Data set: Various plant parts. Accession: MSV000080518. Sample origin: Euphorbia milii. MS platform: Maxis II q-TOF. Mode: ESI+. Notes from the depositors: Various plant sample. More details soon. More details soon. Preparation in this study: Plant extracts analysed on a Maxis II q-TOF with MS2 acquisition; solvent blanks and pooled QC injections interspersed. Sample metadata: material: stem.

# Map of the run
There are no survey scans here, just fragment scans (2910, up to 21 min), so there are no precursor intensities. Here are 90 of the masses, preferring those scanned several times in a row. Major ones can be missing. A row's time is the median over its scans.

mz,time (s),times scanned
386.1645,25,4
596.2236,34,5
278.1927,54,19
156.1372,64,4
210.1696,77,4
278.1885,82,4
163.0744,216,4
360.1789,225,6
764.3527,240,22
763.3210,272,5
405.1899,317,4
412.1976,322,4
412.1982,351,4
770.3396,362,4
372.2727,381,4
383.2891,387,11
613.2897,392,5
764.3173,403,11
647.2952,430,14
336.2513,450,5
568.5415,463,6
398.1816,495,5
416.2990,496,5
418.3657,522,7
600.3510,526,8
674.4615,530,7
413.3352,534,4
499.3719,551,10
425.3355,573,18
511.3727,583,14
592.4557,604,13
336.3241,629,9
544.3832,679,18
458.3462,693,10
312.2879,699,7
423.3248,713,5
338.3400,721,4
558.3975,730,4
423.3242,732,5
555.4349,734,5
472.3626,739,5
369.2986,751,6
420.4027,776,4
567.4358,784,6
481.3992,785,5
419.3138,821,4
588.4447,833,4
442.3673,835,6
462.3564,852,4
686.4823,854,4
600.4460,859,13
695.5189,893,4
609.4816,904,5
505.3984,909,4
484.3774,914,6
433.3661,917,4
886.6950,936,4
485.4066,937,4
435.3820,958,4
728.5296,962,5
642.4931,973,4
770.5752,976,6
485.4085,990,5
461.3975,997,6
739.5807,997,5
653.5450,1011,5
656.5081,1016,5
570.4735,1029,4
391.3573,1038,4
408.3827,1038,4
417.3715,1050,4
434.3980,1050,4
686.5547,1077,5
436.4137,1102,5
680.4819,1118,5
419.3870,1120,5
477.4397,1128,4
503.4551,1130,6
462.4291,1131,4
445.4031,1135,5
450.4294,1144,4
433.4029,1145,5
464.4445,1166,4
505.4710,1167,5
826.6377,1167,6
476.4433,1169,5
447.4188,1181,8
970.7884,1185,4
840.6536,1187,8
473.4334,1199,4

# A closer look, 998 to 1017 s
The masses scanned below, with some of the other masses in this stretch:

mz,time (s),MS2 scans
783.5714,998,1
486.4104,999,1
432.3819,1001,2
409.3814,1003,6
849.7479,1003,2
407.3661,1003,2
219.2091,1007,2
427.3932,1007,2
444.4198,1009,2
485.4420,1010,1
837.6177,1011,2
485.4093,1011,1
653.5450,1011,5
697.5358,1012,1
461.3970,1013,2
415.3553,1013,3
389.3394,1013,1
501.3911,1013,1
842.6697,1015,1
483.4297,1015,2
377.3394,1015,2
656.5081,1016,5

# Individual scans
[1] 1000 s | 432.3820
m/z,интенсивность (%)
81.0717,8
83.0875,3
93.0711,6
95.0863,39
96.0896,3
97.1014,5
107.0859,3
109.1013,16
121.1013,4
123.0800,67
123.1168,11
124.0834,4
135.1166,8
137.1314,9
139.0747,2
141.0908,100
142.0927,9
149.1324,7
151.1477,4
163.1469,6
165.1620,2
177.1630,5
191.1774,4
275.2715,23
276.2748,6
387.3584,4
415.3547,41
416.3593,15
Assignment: C28H50NO2+; most likely C28H46O2 as [M+NH4]+. No structure assigned. Estimated probability 0.85.
Peak formulas, by exact mass:
- 415.3547 = C28H47O2+ (loss of NH3)
- 275.2715 = C20H35+
- 177.1630 = C13H21+
- 163.1469 = C12H19+
- 149.1324 = C11H17+
- 141.0908 = C8H13O2+
- 137.1314 = C10H17+
- 135.1166 = C10H15+
- 123.1168 = C9H15+
- 123.0800 = C8H11O+
- 121.1013 = C9H13+
- 109.1013 = C8H13+
- 97.1014 = C7H13+
- 95.0863 = C7H11+
- 93.0711 = C7H9+

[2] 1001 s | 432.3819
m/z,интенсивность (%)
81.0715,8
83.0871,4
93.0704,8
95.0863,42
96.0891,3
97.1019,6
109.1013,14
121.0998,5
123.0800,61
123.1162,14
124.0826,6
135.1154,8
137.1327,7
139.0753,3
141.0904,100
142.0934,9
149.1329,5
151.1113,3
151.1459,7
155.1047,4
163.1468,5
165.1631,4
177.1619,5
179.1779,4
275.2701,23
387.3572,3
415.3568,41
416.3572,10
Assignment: C28H50NO2+; most likely C28H46O2 as [M+NH4]+. No structure assigned. Estimated probability 0.85.
Peak formulas, by exact mass:
- 415.3568 = C28H47O2+ (loss of NH3)
- 275.2701 = C20H35+
- 179.1779 = C13H23+
- 177.1619 = C13H21+
- 165.1631 = C12H21+
- 163.1468 = C12H19+
- 155.1047 = C9H15O2+
- 149.1329 = C11H17+
- 141.0904 = C8H13O2+
- 137.1327 = C10H17+
- 135.1154 = C10H15+
- 123.1162 = C9H15+
- 123.0800 = C8H11O+
- 121.0998 = C9H13+
- 109.1013 = C8H13+
- 97.1019 = C7H13+
- 95.0863 = C7H11+
- 93.0704 = C7H9+
- 83.0871 = C6H11+
- 81.0715 = C6H9+

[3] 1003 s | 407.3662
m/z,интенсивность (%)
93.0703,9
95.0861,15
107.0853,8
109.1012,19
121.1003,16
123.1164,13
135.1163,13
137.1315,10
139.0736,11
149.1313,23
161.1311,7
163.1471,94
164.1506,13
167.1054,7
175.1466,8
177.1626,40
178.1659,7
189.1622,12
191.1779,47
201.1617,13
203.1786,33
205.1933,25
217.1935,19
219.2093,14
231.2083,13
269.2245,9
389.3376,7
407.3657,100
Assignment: The ion is C30H47+. Estimated probability 0.96.
Peak formulas, by exact mass:
- 407.3657 = C30H47+ precursor
- 269.2245 = C20H29+
- 231.2083 = C17H27+
- 219.2093 = C16H27+
- 217.1935 = C16H25+
- 205.1933 = C15H25+
- 203.1786 = C15H23+
- 201.1617 = C15H21+
- 191.1779 = C14H23+
- 189.1622 = C14H21+
- 177.1626 = C13H21+
- 175.1466 = C13H19+
- 163.1471 = C12H19+
- 161.1311 = C12H17+
- 149.1313 = C11H17+
- 137.1315 = C10H17+
- 135.1163 = C10H15+
- 123.1164 = C9H15+
- 121.1003 = C9H13+
- 109.1012 = C8H13+
- 107.0853 = C8H11+
- 95.0861 = C7H11+
- 93.0703 = C7H9+
Ranked candidates for C30H50O2 [M+H-2H2O]+:
- Betulin, C=C(C)C1CCC2(CO)CCC3(C)C(CCC4C5(C)CCC(O)C(C)(C)C5CCC43C)C12 (13%)
- not listed (87%)

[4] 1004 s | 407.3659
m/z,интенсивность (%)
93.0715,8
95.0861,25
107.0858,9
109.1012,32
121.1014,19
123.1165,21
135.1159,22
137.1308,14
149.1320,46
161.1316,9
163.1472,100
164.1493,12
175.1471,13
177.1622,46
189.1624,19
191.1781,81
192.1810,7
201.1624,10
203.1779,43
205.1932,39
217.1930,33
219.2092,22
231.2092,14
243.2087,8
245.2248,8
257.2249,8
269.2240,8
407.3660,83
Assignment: The ion is C30H47+. Estimated probability 0.96.
Peak formulas, by exact mass:
- 407.3660 = C30H47+ precursor
- 269.2240 = C20H29+
- 257.2249 = C19H29+
- 245.2248 = C18H29+
- 243.2087 = C18H27+
- 231.2092 = C17H27+
- 219.2092 = C16H27+
- 217.1930 = C16H25+
- 205.1932 = C15H25+
- 203.1779 = C15H23+
- 201.1624 = C15H21+
- 191.1781 = C14H23+
- 189.1624 = C14H21+
- 177.1622 = C13H21+
- 175.1471 = C13H19+
- 163.1472 = C12H19+
- 161.1316 = C12H17+
- 149.1320 = C11H17+
- 137.1308 = C10H17+
- 135.1159 = C10H15+
- 123.1165 = C9H15+
- 121.1014 = C9H13+
- 109.1012 = C8H13+
- 107.0858 = C8H11+
- 95.0861 = C7H11+
- 93.0715 = C7H9+
Ranked candidates for C30H50O2 [M+H-2H2O]+:
- Betulin, C=C(C)C1CCC2(CO)CCC3(C)C(CCC4C5(C)CCC(O)C(C)(C)C5CCC43C)C12 (13%)
- not listed (87%)

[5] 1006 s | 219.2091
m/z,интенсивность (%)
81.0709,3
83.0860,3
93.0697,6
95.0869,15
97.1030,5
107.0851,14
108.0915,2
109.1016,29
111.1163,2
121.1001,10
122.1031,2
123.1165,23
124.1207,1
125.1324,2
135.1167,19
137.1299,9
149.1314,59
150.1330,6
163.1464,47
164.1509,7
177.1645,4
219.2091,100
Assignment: The ion is C16H27+. Estimated probability 1.00.
Peak formulas, by exact mass:
- 219.2091 = C16H27+ precursor
- 177.1645 = C13H21+ (loss of C3H6)
- 163.1464 = C12H19+ (loss of C4H8)
- 149.1314 = C11H17+ (loss of C5H10)
- 135.1167 = C10H15+ (loss of C6H12)
- 123.1165 = C9H15+ (loss of C7H12)
- 121.1001 = C9H13+ (loss of C7H14)
- 109.1016 = C8H13+
- 107.0851 = C8H11+
- 95.0869 = C7H11+
- 93.0697 = C7H9+
- 83.0860 = C6H11+
- 81.0709 = C6H9+

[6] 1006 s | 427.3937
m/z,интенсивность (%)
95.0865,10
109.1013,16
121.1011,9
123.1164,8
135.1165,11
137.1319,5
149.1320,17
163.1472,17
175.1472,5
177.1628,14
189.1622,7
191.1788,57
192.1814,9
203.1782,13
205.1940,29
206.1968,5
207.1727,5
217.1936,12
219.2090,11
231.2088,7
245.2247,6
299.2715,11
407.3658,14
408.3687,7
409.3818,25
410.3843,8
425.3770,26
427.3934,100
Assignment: The ion is C30H51O+. Estimated probability 1.00. Class: Prenol lipids.
Peak formulas, by exact mass:
- 427.3934 = C30H51O+ precursor
- 409.3818 = C30H49+ (loss of H2O)
- 299.2715 = C22H35+
- 245.2247 = C18H29+
- 231.2088 = C17H27+
- 219.2090 = C16H27+
- 217.1936 = C16H25+
- 207.1727 = C14H23O+
- 205.1940 = C15H25+
- 203.1782 = C15H23+
- 191.1788 = C14H23+
- 189.1622 = C14H21+
- 177.1628 = C13H21+
- 175.1472 = C13H19+
- 163.1472 = C12H19+
- 149.1320 = C11H17+
- 137.1319 = C10H17+
- 135.1165 = C10H15+
- 123.1164 = C9H15+
- 121.1011 = C9H13+
- 109.1013 = C8H13+
- 95.0865 = C7H11+

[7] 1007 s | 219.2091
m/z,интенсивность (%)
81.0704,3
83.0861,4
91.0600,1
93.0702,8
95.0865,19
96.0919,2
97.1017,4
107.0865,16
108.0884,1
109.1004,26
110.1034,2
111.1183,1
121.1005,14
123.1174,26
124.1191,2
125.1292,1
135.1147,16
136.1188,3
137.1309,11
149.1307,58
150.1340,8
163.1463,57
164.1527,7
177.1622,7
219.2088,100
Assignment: The ion is C16H27+. Estimated probability 1.00.
Peak formulas, by exact mass:
- 219.2088 = C16H27+ precursor
- 177.1622 = C13H21+ (loss of C3H6)
- 163.1463 = C12H19+ (loss of C4H8)
- 149.1307 = C11H17+ (loss of C5H10)
- 137.1309 = C10H17+ (loss of C6H10)
- 135.1147 = C10H15+ (loss of C6H12)
- 123.1174 = C9H15+ (loss of C7H12)
- 121.1005 = C9H13+ (loss of C7H14)
- 109.1004 = C8H13+
- 107.0865 = C8H11+
- 97.1017 = C7H13+
- 95.0865 = C7H11+
- 93.0702 = C7H9+
- 83.0861 = C6H11+
- 81.0704 = C6H9+

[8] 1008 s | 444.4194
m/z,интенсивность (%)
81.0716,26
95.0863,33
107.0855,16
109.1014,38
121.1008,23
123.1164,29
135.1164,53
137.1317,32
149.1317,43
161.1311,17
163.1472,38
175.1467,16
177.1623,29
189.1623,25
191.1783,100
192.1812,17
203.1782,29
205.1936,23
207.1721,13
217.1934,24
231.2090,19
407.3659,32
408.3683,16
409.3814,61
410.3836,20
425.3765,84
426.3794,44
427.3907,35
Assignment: C30H54NO+; most likely C30H50O as [M+NH4]+. No structure assigned. Estimated probability 0.78.
Peak formulas, by exact mass:
- 427.3907 = C30H51O+ (loss of NH3)
- 409.3814 = C30H49+ (loss of H2O + NH3)
- 231.2090 = C17H27+
- 217.1934 = C16H25+
- 207.1721 = C14H23O+
- 205.1936 = C15H25+
- 203.1782 = C15H23+
- 191.1783 = C14H23+
- 189.1623 = C14H21+
- 177.1623 = C13H21+
- 175.1467 = C13H19+
- 163.1472 = C12H19+
- 161.1311 = C12H17+
- 149.1317 = C11H17+
- 137.1317 = C10H17+
- 135.1164 = C10H15+
- 123.1164 = C9H15+
- 121.1008 = C9H13+
- 109.1014 = C8H13+
- 107.0855 = C8H11+
- 95.0863 = C7H11+
- 81.0716 = C6H9+

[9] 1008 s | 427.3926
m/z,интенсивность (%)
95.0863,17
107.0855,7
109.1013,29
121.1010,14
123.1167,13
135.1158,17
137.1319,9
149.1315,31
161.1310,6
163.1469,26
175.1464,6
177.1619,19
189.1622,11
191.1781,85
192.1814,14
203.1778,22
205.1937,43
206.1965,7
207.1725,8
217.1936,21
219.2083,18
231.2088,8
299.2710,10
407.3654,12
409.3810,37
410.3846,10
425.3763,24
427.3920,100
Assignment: The ion is C30H51O+. Estimated probability 1.00. Class: Prenol lipids.
Peak formulas, by exact mass:
- 427.3920 = C30H51O+ precursor
- 409.3810 = C30H49+ (loss of H2O)
- 299.2710 = C22H35+
- 231.2088 = C17H27+
- 219.2083 = C16H27+
- 217.1936 = C16H25+
- 207.1725 = C14H23O+
- 205.1937 = C15H25+
- 203.1778 = C15H23+
- 191.1781 = C14H23+
- 189.1622 = C14H21+
- 177.1619 = C13H21+
- 175.1464 = C13H19+
- 163.1469 = C12H19+
- 161.1310 = C12H17+
- 149.1315 = C11H17+
- 137.1319 = C10H17+
- 135.1158 = C10H15+
- 123.1167 = C9H15+
- 121.1010 = C9H13+
- 109.1013 = C8H13+
- 107.0855 = C8H11+
- 95.0863 = C7H11+

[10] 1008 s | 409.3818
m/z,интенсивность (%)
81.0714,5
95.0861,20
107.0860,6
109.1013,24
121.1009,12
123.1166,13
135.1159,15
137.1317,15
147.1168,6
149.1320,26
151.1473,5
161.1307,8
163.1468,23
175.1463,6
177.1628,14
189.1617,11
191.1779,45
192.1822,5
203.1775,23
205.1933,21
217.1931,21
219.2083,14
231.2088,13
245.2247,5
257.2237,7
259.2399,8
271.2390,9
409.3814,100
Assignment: The ion is C30H49+. Estimated probability 1.00.
Peak formulas, by exact mass:
- 409.3814 = C30H49+ precursor
- 271.2390 = C20H31+
- 259.2399 = C19H31+
- 257.2237 = C19H29+
- 245.2247 = C18H29+
- 231.2088 = C17H27+
- 219.2083 = C16H27+
- 217.1931 = C16H25+
- 205.1933 = C15H25+
- 203.1775 = C15H23+
- 191.1779 = C14H23+
- 189.1617 = C14H21+
- 177.1628 = C13H21+
- 175.1463 = C13H19+
- 163.1468 = C12H19+
- 161.1307 = C12H17+
- 151.1473 = C11H19+
- 149.1320 = C11H17+
- 147.1168 = C11H15+
- 137.1317 = C10H17+
- 135.1159 = C10H15+
- 123.1166 = C9H15+
- 121.1009 = C9H13+
- 109.1013 = C8H13+
- 107.0860 = C8H11+
- 95.0861 = C7H11+
- 81.0714 = C6H9+

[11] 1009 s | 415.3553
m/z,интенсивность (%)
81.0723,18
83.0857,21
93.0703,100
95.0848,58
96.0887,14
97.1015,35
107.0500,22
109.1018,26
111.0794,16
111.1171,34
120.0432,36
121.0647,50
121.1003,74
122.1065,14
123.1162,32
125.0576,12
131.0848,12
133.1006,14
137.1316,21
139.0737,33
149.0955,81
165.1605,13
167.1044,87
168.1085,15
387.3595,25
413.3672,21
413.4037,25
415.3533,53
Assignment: Ion formula probably C28H47O2+. Estimated probability 0.86.
Peak formulas, by exact mass:
- 415.3533 = C28H47O2+ precursor
- 387.3595 = C27H47O+ (loss of CO)
- 167.1044 = C10H15O2+
- 149.0955 = C10H13O+
- 139.0737 = C8H11O2+
- 137.1316 = C10H17+
- 133.1006 = C10H13+
- 131.0848 = C10H11+
- 125.0576 = C7H9O2+
- 123.1162 = C9H15+
- 121.1003 = C9H13+
- 121.0647 = C8H9O+
- 111.1171 = C8H15+
- 111.0794 = C7H11O+
- 109.1018 = C8H13+
- 107.0500 = C7H7O+
- 97.1015 = C7H13+
- 95.0848 = C7H11+
- 93.0703 = C7H9+
- 83.0857 = C6H11+

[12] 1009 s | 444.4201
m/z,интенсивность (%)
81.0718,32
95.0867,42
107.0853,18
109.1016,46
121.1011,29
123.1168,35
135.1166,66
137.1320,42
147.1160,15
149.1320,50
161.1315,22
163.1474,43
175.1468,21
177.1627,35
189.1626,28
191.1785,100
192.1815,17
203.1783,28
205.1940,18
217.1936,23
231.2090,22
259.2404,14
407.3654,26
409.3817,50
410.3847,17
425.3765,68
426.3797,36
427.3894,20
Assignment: The ion is C30H54NO+. Estimated probability 1.00.
Peak formulas, by exact mass:
- 427.3894 = C30H51O+ (loss of NH3)
- 409.3817 = C30H49+ (loss of H2O + NH3)
- 259.2404 = C19H31+
- 231.2090 = C17H27+
- 217.1936 = C16H25+
- 205.1940 = C15H25+
- 203.1783 = C15H23+
- 191.1785 = C14H23+
- 189.1626 = C14H21+
- 177.1627 = C13H21+
- 175.1468 = C13H19+
- 163.1474 = C12H19+
- 161.1315 = C12H17+
- 149.1320 = C11H17+
- 147.1160 = C11H15+
- 137.1320 = C10H17+
- 135.1166 = C10H15+
- 123.1168 = C9H15+
- 121.1011 = C9H13+
- 109.1016 = C8H13+
- 107.0853 = C8H11+
- 95.0867 = C7H11+

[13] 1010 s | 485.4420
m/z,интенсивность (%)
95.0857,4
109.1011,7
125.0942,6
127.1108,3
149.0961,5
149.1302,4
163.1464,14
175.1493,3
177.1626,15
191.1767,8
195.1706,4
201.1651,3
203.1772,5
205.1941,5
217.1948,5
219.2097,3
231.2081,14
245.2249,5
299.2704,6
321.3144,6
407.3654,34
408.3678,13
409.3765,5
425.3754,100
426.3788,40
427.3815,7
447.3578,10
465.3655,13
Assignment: Ion formula probably C32H57N2O+. Another ion of the same compound would help confirm this. Estimated probability 0.78.
Peak formulas, by exact mass:
- 425.3754 = C30H49O+ (loss of C2H8N2)
- 407.3654 = C30H47+
- 321.3144 = C22H41O+
- 299.2704 = C22H35+
- 245.2249 = C18H29+
- 231.2081 = C17H27+
- 217.1948 = C16H25+
- 205.1941 = C15H25+
- 203.1772 = C15H23+
- 177.1626 = C13H21+
- 163.1464 = C12H19+
- 149.0961 = C10H13O+
- 125.0942 = C8H13O+
- 109.1011 = C8H13+
- 95.0857 = C7H11+

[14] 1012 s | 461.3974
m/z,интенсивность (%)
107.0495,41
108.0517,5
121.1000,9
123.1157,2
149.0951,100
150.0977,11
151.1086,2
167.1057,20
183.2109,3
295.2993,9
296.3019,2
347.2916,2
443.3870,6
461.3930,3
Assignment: C30H53O3+; most likely C30H52O3 as [M+H]+. No structure assigned. Estimated probability 0.76.
Peak formulas, by exact mass:
- 461.3930 = C30H53O3+ precursor
- 443.3870 = C30H51O2+ (loss of H2O)
- 295.2993 = C20H39O+
- 167.1057 = C10H15O2+
- 149.0951 = C10H13O+
- 121.1000 = C9H13+
- 107.0495 = C7H7O+

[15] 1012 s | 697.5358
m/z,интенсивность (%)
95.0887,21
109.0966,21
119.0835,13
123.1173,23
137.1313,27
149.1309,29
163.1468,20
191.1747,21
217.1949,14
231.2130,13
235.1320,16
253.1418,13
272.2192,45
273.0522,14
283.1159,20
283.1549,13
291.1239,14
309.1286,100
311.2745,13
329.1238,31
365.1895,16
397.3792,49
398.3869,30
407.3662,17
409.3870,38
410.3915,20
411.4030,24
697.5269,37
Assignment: Ion formula probably C39H73N2O8+. Another ion of the same compound would help confirm this. Estimated probability 0.63.
Peak formulas, by exact mass:
- 697.5269 = C39H73N2O8+ precursor
- 407.3662 = C25H47N2O2+
- 329.1238 = C15H21O8+
- 311.2745 = C23H35+
- 291.1239 = C16H19O5+
- 283.1549 = C15H23O5+
- 272.2192 = C15H30NO3+
- 235.1320 = C14H19O3+
- 231.2130 = C17H27+
- 217.1949 = C16H25+
- 191.1747 = C9H23N2O2+
- 163.1468 = C12H19+
- 149.1309 = C11H17+
- 137.1313 = C10H17+
- 123.1173 = C9H15+
- 119.0835 = C9H11+

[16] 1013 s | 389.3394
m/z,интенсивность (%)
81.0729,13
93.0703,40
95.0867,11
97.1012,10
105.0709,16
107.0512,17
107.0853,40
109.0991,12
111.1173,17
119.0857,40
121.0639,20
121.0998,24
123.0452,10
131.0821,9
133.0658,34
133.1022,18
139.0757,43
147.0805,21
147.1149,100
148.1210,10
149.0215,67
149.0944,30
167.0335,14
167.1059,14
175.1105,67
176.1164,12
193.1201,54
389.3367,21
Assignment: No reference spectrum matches. No formula scored well. By mass alone: 111.1173 C8H15+, 97.1012 C7H13+, 95.0867 C7H11+, 93.0703 C7H9+.

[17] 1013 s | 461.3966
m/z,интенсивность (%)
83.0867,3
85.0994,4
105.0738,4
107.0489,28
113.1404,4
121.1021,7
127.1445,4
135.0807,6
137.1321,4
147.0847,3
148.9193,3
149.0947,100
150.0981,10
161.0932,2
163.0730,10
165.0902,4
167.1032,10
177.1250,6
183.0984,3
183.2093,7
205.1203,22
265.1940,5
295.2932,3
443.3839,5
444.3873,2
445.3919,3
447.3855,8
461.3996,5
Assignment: C30H53O3+; most likely C30H52O3 as [M+H]+. No structure assigned. Estimated probability 0.71.
Peak formulas, by exact mass:
- 461.3996 = C30H53O3+ precursor
- 447.3855 = C29H51O3+ (loss of CH2)
- 443.3839 = C30H51O2+ (loss of H2O)
- 205.1203 = C13H17O2+
- 183.2093 = C13H27+
- 165.0902 = C10H13O2+
- 149.0947 = C10H13O+
- 135.0807 = C9H11O+
- 121.1021 = C9H13+
- 107.0489 = C7H7O+
- 85.0994 = C6H13+

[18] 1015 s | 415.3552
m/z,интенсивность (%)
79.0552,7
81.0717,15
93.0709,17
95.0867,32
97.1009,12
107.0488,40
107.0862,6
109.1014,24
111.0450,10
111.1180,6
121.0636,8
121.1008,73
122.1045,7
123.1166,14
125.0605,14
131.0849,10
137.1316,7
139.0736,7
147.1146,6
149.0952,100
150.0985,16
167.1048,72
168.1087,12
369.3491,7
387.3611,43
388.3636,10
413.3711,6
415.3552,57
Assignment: Ion formula probably C28H47O2+. Estimated probability 0.86.
Peak formulas, by exact mass:
- 415.3552 = C28H47O2+ precursor
- 387.3611 = C27H47O+ (loss of CO)
- 369.3491 = C27H45+ (loss of CH2O2)
- 167.1048 = C10H15O2+
- 149.0952 = C10H13O+
- 139.0736 = C8H11O2+
- 137.1316 = C10H17+
- 131.0849 = C10H11+
- 125.0605 = C7H9O2+
- 123.1166 = C9H15+
- 121.1008 = C9H13+
- 121.0636 = C8H9O+
- 111.1180 = C8H15+
- 111.0450 = C6H7O2+
- 109.1014 = C8H13+
- 107.0862 = C8H11+
- 107.0488 = C7H7O+
- 97.1009 = C7H13+
- 95.0867 = C7H11+
- 93.0709 = C7H9+
- 79.0552 = C6H7+

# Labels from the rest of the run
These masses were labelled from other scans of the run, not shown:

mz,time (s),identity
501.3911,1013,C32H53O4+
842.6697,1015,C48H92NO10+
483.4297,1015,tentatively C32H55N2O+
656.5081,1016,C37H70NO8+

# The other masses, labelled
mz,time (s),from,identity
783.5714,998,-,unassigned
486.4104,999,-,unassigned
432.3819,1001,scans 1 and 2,probably C28H46O2 [M+NH4]+
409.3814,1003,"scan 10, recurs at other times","C30H49+ (perhaps background, or a peak's tail)"
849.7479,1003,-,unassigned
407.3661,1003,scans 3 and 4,C30H47+
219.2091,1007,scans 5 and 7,C16H27+
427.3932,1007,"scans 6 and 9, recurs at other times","C30H51O+ (perhaps background, or a peak's tail)"
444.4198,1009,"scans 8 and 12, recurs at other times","probably C30H50O [M+NH4]+ (perhaps background, or a peak's tail)"
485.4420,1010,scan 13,tentatively C32H57N2O+
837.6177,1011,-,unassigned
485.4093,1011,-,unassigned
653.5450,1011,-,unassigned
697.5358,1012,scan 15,tentatively C39H73N2O8+
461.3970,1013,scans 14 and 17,probably C30H52O3 [M+H]+
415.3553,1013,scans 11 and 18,tentatively C28H47O2+
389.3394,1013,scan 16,unassigned
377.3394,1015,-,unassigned